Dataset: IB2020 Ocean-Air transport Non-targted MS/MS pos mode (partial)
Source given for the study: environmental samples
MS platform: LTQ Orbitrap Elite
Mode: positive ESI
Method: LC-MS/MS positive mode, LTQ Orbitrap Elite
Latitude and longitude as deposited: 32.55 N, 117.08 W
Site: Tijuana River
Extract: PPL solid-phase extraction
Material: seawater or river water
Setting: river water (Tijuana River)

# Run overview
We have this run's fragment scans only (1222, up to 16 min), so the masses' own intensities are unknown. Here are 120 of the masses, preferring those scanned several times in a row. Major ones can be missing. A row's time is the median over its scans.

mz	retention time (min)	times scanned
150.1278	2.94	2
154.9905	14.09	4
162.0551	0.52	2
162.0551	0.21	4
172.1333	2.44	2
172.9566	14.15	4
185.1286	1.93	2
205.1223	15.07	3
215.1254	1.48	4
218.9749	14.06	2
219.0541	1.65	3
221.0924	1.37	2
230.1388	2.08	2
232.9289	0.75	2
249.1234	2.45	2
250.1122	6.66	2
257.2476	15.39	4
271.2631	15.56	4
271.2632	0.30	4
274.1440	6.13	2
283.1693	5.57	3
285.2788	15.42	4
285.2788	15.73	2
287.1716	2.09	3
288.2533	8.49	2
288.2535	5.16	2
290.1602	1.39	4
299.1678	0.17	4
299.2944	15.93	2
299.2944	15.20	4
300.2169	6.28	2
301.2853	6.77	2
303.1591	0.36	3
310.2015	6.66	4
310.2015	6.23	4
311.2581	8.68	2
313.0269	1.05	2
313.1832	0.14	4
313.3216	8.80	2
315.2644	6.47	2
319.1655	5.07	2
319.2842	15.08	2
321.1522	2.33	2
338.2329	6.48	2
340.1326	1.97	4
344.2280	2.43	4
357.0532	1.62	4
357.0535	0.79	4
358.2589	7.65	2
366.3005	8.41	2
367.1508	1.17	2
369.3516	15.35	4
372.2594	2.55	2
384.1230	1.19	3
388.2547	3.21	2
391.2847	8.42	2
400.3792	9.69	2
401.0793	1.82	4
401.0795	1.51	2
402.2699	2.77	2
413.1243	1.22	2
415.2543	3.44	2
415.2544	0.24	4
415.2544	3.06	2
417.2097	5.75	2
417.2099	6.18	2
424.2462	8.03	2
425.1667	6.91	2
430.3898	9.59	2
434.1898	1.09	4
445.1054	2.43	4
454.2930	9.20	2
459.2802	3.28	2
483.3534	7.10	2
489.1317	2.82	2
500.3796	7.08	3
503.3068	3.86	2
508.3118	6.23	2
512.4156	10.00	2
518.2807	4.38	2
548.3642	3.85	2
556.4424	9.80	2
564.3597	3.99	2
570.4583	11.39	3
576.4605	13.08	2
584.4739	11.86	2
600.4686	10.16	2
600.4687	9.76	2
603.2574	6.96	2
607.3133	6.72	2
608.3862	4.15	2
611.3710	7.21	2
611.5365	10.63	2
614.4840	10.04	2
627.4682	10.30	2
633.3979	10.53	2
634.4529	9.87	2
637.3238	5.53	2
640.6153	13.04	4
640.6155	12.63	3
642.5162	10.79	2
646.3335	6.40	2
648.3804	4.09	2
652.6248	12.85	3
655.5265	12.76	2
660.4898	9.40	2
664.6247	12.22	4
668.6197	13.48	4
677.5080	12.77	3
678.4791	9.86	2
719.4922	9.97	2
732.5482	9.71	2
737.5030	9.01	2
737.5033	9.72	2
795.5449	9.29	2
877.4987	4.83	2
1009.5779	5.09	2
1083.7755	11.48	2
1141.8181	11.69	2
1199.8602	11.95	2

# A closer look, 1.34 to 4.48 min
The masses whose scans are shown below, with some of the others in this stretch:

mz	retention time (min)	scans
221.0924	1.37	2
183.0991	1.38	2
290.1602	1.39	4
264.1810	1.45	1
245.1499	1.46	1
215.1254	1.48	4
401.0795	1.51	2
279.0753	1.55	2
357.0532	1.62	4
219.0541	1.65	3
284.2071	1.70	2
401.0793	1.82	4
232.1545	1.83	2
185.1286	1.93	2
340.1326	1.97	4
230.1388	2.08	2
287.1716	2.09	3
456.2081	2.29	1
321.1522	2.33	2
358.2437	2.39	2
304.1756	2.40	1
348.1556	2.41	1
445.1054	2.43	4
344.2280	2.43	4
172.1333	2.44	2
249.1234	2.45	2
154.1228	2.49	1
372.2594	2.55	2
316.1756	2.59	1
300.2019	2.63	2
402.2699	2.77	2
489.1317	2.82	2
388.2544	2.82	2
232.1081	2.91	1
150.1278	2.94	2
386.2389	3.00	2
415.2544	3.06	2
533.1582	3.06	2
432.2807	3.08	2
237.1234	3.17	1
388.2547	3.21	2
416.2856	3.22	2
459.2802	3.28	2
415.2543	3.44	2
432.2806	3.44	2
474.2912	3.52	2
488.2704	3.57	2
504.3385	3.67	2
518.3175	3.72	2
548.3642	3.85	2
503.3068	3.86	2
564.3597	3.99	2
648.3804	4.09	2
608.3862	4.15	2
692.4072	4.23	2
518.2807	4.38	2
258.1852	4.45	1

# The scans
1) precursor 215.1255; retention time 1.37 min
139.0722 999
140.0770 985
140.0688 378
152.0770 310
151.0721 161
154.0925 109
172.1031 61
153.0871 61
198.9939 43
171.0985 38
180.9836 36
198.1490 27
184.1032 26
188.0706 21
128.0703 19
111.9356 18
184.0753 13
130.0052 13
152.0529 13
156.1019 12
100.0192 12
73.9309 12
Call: C7H15N6O2+; most likely C7H14N6O2 as [M+H]+. No structure assigned. A better scan would help confirm this. Estimated probability 0.93.
Peak assignments: 140.0688: C5H8N4O+•

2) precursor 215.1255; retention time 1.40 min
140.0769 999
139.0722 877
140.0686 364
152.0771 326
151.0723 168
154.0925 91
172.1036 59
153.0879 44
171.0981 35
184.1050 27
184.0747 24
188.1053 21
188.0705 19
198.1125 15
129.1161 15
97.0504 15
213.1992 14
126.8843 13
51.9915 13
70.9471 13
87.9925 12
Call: C7H15N6O2+; most likely C7H14N6O2 as [M+H]+. No structure assigned. A better scan would help confirm this. Estimated probability 0.93.
Peak assignments: 140.0686: C5H8N4O+•

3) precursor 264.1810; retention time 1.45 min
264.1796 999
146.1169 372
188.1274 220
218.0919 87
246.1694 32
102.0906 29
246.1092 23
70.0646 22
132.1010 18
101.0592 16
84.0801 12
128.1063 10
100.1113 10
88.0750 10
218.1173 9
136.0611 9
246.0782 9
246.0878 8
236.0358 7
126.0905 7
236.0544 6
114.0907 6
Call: Tentative composition C12H26NO5+. Estimated probability 0.88.
Peak assignments: 70.0646: C4H8N+; 101.0592: C5H9O2+; 102.0906: C5H12NO+; 132.1010: C6H14NO2+; 146.1169: C7H16NO2+; 188.1274: C9H18NO3+; 246.1694: C12H24NO4+; 264.1796: precursor

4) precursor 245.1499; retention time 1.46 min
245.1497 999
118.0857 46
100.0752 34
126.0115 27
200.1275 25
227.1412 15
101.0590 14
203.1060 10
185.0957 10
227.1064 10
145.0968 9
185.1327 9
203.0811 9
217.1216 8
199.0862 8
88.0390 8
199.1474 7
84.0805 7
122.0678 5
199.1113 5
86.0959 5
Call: The ion is C11H21N2O4+. Estimated probability 0.97. Likely class: Carboxylic acids and derivatives.
Peak assignments: 84.0805: C5H10N+; 86.0959: C5H12N+; 88.0390: C3H6NO2+; 100.0752: C5H10NO+; 101.0590: C5H9O2+; 118.0857: C5H12NO2+; 145.0968: C6H13N2O2+; 200.1275: C10H18NO3+; 245.1497: precursor

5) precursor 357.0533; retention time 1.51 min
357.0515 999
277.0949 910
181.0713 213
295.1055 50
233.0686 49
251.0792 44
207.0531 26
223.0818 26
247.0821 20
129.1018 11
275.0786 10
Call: Neutral losses: SO3 to 277.0949. Formula: undetermined. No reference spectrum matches.

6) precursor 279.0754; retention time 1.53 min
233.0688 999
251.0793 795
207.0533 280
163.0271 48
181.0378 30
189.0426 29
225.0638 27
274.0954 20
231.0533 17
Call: Likely metal adduct ion. Estimated probability 0.60.

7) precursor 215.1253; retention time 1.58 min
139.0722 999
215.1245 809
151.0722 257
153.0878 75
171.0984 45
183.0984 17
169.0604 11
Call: Tentatively 2-N,4-N-bis(methoxymethyl)-1,3,5-triazine-2,4,6-triamine, COCNc1nc(N)nc(NCOC)n1 or a related isomer (C7H14N6O2, [M+H]+). Estimated probability 0.51.

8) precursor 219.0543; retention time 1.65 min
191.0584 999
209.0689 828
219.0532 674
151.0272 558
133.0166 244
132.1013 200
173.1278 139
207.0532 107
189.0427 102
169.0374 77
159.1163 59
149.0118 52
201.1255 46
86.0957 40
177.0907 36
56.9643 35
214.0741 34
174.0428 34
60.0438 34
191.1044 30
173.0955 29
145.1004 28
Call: Probably not a sample metabolite as such: calcium adduct ion, CaC7H15O5+. Estimated probability 0.92.

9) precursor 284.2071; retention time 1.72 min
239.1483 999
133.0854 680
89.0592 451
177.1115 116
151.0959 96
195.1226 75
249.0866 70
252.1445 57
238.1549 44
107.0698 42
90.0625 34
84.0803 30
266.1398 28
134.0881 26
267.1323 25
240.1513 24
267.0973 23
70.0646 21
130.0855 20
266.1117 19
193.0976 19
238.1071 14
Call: Tentatively 3,6,9,12,15-Pentaoxaheptadecan-1-ol, CCOCCOCCOCCOCCOCCO (C12H26O6, [M+NH4]+). Estimated probability 0.53. Likely class: Organooxygen compounds.
Structure candidates for C12H26O6 [M+NH4]+, most likely first: 0.53 3,6,9,12,15-Pentaoxaheptadecan-1-ol, CCOCCOCCOCCOCCOCCO; 0.47 none of these
Peak assignments: 89.0592: C4H9O2+; 107.0698: C4H11O3+; 133.0854: C6H13O3+; 151.0959: C6H15O4+; 195.1226: C8H19O5+; 239.1483: C10H23O6+

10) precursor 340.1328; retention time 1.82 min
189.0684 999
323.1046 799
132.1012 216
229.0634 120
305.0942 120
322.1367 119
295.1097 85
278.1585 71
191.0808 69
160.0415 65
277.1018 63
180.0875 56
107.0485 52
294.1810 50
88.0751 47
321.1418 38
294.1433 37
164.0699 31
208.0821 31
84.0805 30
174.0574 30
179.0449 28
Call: Tentatively CC1(C)SC(CNC(=O)C(N)c2ccc(O)cc2)NC1C(=O)O (C15H21N3O4S, [M+H]+). Estimated probability 0.70. Likely class: Carboxylic acids and derivatives.
Structure candidates for C15H21N3O4S [M+H]+, most likely first: 0.70 CC1(C)SC(CNC(=O)C(N)c2ccc(O)cc2)NC1C(=O)O; 0.30 none of these
Peak assignments: 88.0751: C4H10NO+; 107.0485: C7H7O+; 132.1012: C6H14NO2+; 160.0415: C6H10NO2S+; 189.0684: C7H13N2O2S+; 191.0808: C10H11N2O2+; 229.0634: C9H13N2O3S+; 295.1097: C14H19N2O3S+; 305.0942: C15H17N2O3S+; 323.1046: C15H19N2O4S+

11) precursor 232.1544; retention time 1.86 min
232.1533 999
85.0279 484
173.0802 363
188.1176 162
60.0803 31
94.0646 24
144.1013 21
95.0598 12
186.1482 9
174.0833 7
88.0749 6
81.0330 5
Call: The ion is C11H22NO4+. Estimated probability 1.00. Likely class: Fatty Acyls.
Peak assignments: 60.0803: C3H10N+; 85.0279: C4H5O2+; 94.0646: C6H8N+; 144.1013: C7H14NO2+; 173.0802: C8H13O4+; 232.1533: precursor

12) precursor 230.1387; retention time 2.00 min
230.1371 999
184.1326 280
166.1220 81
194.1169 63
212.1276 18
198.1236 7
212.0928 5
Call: C11H20NO4+; most likely C11H19NO4 as [M+H]+. No structure assigned. Estimated probability 0.98. Likely class: Carboxylic acids and derivatives.
Structure candidates for C11H19NO4 [M+H]+, most likely first: 0.24 1-(5-carboxypentyl)pyrrolidine-2-carboxylic acid, O=C(O)CCCCCN1CCCC1C(=O)O; 0.13 CC(C)CC(C(=O)O)N1CCCC1C(=O)O; 0.05 O=C(O)CCCC(NC1CCCC1)C(=O)O; 0.03 C=CCCCNC(CCCC(=O)O)C(=O)O (in silico); 0.55 none of these
Peak assignments: 166.1220: C10H16NO+; 184.1326: C10H18NO2+; 194.1169: C11H16NO2+; 212.1276: C11H18NO3+; 230.1371: precursor

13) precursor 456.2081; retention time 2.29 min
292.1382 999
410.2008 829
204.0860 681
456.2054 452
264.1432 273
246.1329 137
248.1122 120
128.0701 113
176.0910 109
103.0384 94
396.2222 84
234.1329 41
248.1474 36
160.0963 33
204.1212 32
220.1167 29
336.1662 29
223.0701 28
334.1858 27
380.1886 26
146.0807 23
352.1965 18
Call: Tentative composition C18H34NO12+. Estimated probability 0.63.
Peak assignments: 103.0384: C4H7O3+; 128.0701: C6H10NO2+; 176.0910: C7H14NO4+; 204.0860: C8H14NO5+; 234.1329: C10H20NO5+; 246.1329: C11H20NO5+; 248.1122: C10H18NO6+; 264.1432: C11H22NO6+; 292.1382: C12H22NO7+; 410.2008: C17H32NO10+; 456.2054: precursor

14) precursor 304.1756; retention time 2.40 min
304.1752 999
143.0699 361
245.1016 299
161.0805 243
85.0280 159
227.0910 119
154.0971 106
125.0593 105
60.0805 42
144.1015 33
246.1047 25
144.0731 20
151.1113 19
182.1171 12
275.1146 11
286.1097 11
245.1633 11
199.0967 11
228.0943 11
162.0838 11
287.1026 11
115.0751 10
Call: Fragments are those of a acylcarnitine. Mass fits CAR 7:1;O2, C14H25NO6, as [M+H]+.
Peak assignments: 60.0805: C3H10N+; 85.0280: C4H5O2+; 125.0593: C7H9O2+; 143.0699: C7H11O3+; 144.1015: C7H14NO2+; 151.1113: C10H15O+; 161.0805: C7H13O4+; 227.0910: C11H15O5+; 245.1016: C11H17O6+; 304.1752: precursor

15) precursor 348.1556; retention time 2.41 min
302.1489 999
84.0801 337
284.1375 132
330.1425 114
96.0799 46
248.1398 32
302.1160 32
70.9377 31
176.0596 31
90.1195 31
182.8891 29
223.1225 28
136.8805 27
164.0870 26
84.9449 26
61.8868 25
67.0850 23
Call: C17H22N3O5+; most likely C17H21N3O5 as [M+H]+. No structure assigned. Estimated probability 0.88.
Peak assignments: 84.0801: C5H10N+; 96.0799: C6H10N+; 284.1375: C16H18N3O2+; 302.1489: C16H20N3O3+; 330.1425: C17H20N3O4+

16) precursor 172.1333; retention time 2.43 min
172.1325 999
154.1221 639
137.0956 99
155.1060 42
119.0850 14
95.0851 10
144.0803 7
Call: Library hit: gabapentin; C9H17NO2; [M+H]+; OC(=O)CC1(CN)CCCCC1. Class: Carboxylic acids and derivatives.
Peak assignments: 95.0851: C7H11+; 119.0850: C9H11+; 137.0956: C9H13O+; 154.1221: C9H16NO+; 155.1060: C9H15O2+; 172.1325: precursor

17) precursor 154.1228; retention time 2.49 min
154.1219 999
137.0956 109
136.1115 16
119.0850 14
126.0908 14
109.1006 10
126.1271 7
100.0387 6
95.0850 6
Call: Appears at about the same time as scan 16, and together they fit one molecule, C9H17NO2, as [M+H]+ there and [M+H-H2O]+ here. The ion is then C9H16NO+.
Peak assignments: 95.0850: C7H11+; 109.1006: C8H13+; 119.0850: C9H11+; 126.0908: C7H12NO+; 126.1271: C8H16N+; 136.1115: C9H14N+; 137.0956: C9H13O+; 154.1219: precursor

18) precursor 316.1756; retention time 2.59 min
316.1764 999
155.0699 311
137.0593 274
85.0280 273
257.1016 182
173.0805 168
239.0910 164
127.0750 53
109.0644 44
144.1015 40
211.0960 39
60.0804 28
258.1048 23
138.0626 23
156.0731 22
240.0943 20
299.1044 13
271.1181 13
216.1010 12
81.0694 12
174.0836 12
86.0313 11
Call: Lipid: CAR 8:2;O2 (C15H25NO6, [M+H]+). Only the carbons, unsaturation and extra oxygens of the chain are known.
Peak assignments: 60.0804: C3H10N+; 85.0280: C4H5O2+; 109.0644: C7H9O+; 127.0750: C7H11O2+; 137.0593: C8H9O2+; 144.1015: C7H14NO2+; 155.0699: C8H11O3+; 173.0805: C8H13O4+; 211.0960: C11H15O4+; 239.0910: C12H15O5+; 257.1016: C12H17O6+; 316.1764: precursor

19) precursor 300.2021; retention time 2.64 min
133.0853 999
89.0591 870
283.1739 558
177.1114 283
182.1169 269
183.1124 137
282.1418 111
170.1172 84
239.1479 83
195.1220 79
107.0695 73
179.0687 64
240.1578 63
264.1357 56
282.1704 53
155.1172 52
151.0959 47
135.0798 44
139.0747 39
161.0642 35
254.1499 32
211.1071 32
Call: The ion is C12H30NO7+. Estimated probability 1.00. Likely class: Organooxygen compounds.
Peak assignments: 89.0591: C4H9O2+; 107.0695: C4H11O3+; 133.0853: C6H13O3+; 135.0798: C9H11O+; 151.0959: C6H15O4+; 170.1172: C9H16NO2+; 182.1169: C10H16NO2+; 195.1220: C8H19O5+; 239.1479: C10H23O6+; 283.1739: C12H27O7+

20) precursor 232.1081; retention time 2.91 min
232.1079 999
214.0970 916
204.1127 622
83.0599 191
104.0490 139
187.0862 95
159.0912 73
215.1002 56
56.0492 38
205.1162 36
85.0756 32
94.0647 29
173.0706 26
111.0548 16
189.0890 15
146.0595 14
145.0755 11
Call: [M+H]+, C12H13N3O2, Cc1c(NC=O)c(=O)n(-c2ccccc2)n1C, 4-Formylaminoantipyrine [level 2]. (Organoheterocyclic compounds > Azoles).
Peak assignments: 56.0492: C3H6N+; 83.0599: C4H7N2+; 85.0756: C4H9N2+; 94.0647: C6H8N+; 104.0490: C7H6N+; 111.0548: C5H7N2O+; 145.0755: C9H9N2+; 159.0912: C10H11N2+; 173.0706: C10H9N2O+; 187.0862: C11H11N2O+; 204.1127: C11H14N3O+; 214.0970: C12H12N3O+; 232.1079: precursor

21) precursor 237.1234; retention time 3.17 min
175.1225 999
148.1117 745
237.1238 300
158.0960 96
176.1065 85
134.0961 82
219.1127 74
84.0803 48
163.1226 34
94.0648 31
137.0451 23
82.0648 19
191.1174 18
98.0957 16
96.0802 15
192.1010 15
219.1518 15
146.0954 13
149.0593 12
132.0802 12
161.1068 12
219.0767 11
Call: The ion is C12H17N2O3+. Estimated probability 1.00.
Structure candidates for C12H18N2O4 [M+H-H2O]+, most likely first: 0.25 pyrraline, NC(CCCCn1c(C=O)ccc1CO)C(=O)O; 0.75 none of these
Peak assignments: 84.0803: C5H10N+; 134.0961: C9H12N+; 148.1117: C10H14N+; 158.0960: C11H12N+; 175.1225: C11H15N2+; 176.1065: C11H14NO+; 219.1127: C12H15N2O2+; 237.1238: precursor

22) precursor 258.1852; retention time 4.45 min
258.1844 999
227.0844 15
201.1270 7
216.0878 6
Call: The ion is C17H24NO+. A better scan would help confirm this.

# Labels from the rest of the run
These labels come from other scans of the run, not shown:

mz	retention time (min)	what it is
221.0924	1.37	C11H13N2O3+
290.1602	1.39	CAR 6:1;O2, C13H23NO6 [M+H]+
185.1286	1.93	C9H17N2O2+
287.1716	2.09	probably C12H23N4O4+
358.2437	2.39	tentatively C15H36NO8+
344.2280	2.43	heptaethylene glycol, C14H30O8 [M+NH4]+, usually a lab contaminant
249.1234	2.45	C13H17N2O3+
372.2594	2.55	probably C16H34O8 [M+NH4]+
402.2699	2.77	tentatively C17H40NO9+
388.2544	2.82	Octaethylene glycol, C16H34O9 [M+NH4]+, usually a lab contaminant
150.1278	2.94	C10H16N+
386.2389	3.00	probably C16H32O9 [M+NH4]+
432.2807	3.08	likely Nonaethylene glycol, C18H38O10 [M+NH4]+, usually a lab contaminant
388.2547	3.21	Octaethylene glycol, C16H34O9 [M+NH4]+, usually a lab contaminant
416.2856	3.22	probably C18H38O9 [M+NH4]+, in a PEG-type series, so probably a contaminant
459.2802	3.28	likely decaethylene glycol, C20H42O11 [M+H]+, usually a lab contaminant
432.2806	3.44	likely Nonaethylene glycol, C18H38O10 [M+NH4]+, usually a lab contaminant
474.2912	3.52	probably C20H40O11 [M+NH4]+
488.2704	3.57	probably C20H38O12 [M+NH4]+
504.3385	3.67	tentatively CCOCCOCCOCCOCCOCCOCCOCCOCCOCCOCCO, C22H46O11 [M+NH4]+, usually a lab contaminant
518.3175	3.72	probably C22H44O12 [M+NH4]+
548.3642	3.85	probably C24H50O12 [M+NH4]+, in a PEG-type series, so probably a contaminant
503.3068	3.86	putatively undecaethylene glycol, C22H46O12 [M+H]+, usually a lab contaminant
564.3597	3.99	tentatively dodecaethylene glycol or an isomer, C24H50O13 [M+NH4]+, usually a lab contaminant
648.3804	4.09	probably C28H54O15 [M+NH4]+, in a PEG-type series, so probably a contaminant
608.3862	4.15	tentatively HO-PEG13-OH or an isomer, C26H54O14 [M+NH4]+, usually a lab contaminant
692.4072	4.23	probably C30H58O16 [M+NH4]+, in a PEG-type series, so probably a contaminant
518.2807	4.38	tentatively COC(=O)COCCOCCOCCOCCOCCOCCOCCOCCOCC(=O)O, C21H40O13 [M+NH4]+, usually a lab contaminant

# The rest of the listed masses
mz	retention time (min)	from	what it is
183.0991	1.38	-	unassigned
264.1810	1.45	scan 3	tentatively C12H26NO5+
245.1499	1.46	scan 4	C11H21N2O4+
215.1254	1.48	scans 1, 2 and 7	tentatively 2-N,4-N-bis(methoxymethyl)-1,3,5-triazine-2,4,6-triamine or an isomer, C7H14N6O2 [M+H]+, usually a lab contaminant
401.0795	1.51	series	probably a PEG-type polymer or detergent, in a series with steps of C2H4O
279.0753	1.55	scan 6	probably a metal adduct ion
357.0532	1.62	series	probably a PEG-type polymer or detergent, in a series with steps of C2H4O
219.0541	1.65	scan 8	probably a calcium adduct ion
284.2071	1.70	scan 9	tentatively 3,6,9,12,15-Pentaoxaheptadecan-1-ol, C12H26O6 [M+NH4]+, usually a lab contaminant
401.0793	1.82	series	probably a PEG-type polymer or detergent, in a series with steps of C2H4O
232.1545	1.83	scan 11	C11H22NO4+
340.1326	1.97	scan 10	tentatively CC1(C)SC(CNC(=O)C(N)c2ccc(O)cc2)NC1C(=O)O, C15H21N3O4S [M+H]+
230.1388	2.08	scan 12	probably C11H19NO4 [M+H]+
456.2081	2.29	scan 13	tentatively C18H34NO12+
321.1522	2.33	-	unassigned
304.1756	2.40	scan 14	CAR 7:1;O2, C14H25NO6 [M+H]+
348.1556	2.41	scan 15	probably C17H21N3O5 [M+H]+
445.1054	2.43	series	probably a PEG-type polymer or detergent, in a series with steps of C2H4O
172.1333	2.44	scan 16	putatively gabapentin, C9H17NO2 [M+H]+
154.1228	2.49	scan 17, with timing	probably [M+H-H2O]+ of the molecule that gives 172.1333 (putatively gabapentin)
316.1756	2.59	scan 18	CAR 8:2;O2, C15H25NO6 [M+H]+
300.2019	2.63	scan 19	C12H30NO7+, in a PEG-type series, so probably a contaminant
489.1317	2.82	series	probably a PEG-type polymer or detergent, in a series with steps of C2H4O
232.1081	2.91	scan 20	putatively 4-Formylaminoantipyrine, C12H13N3O2 [M+H]+
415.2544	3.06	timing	probably [M+H]+ of the molecule that gives 432.2807 (likely Nonaethylene glycol), usually a lab contaminant
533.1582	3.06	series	probably a PEG-type polymer or detergent, in a series with steps of C2H4O
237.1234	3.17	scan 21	C12H17N2O3+
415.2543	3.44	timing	probably [M+H]+ of the molecule that gives 432.2806 (likely Nonaethylene glycol), usually a lab contaminant
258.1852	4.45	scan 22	probably C17H24NO+

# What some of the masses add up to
- At 2.44 min, 2 masses probably come from one molecule, putatively gabapentin (C9H17NO2): 172.1333 [M+H]+ and 154.1228 [M+H-H2O]+.
- At 3.08 min, 2 masses probably come from one molecule, likely Nonaethylene glycol (C18H38O10), usually a lab contaminant: 432.2807 [M+NH4]+ and 415.2544 [M+H]+.
- At 3.44 min, 2 masses probably come from one molecule, likely Nonaethylene glycol (C18H38O10), usually a lab contaminant: 432.2806 [M+NH4]+ and 415.2543 [M+H]+.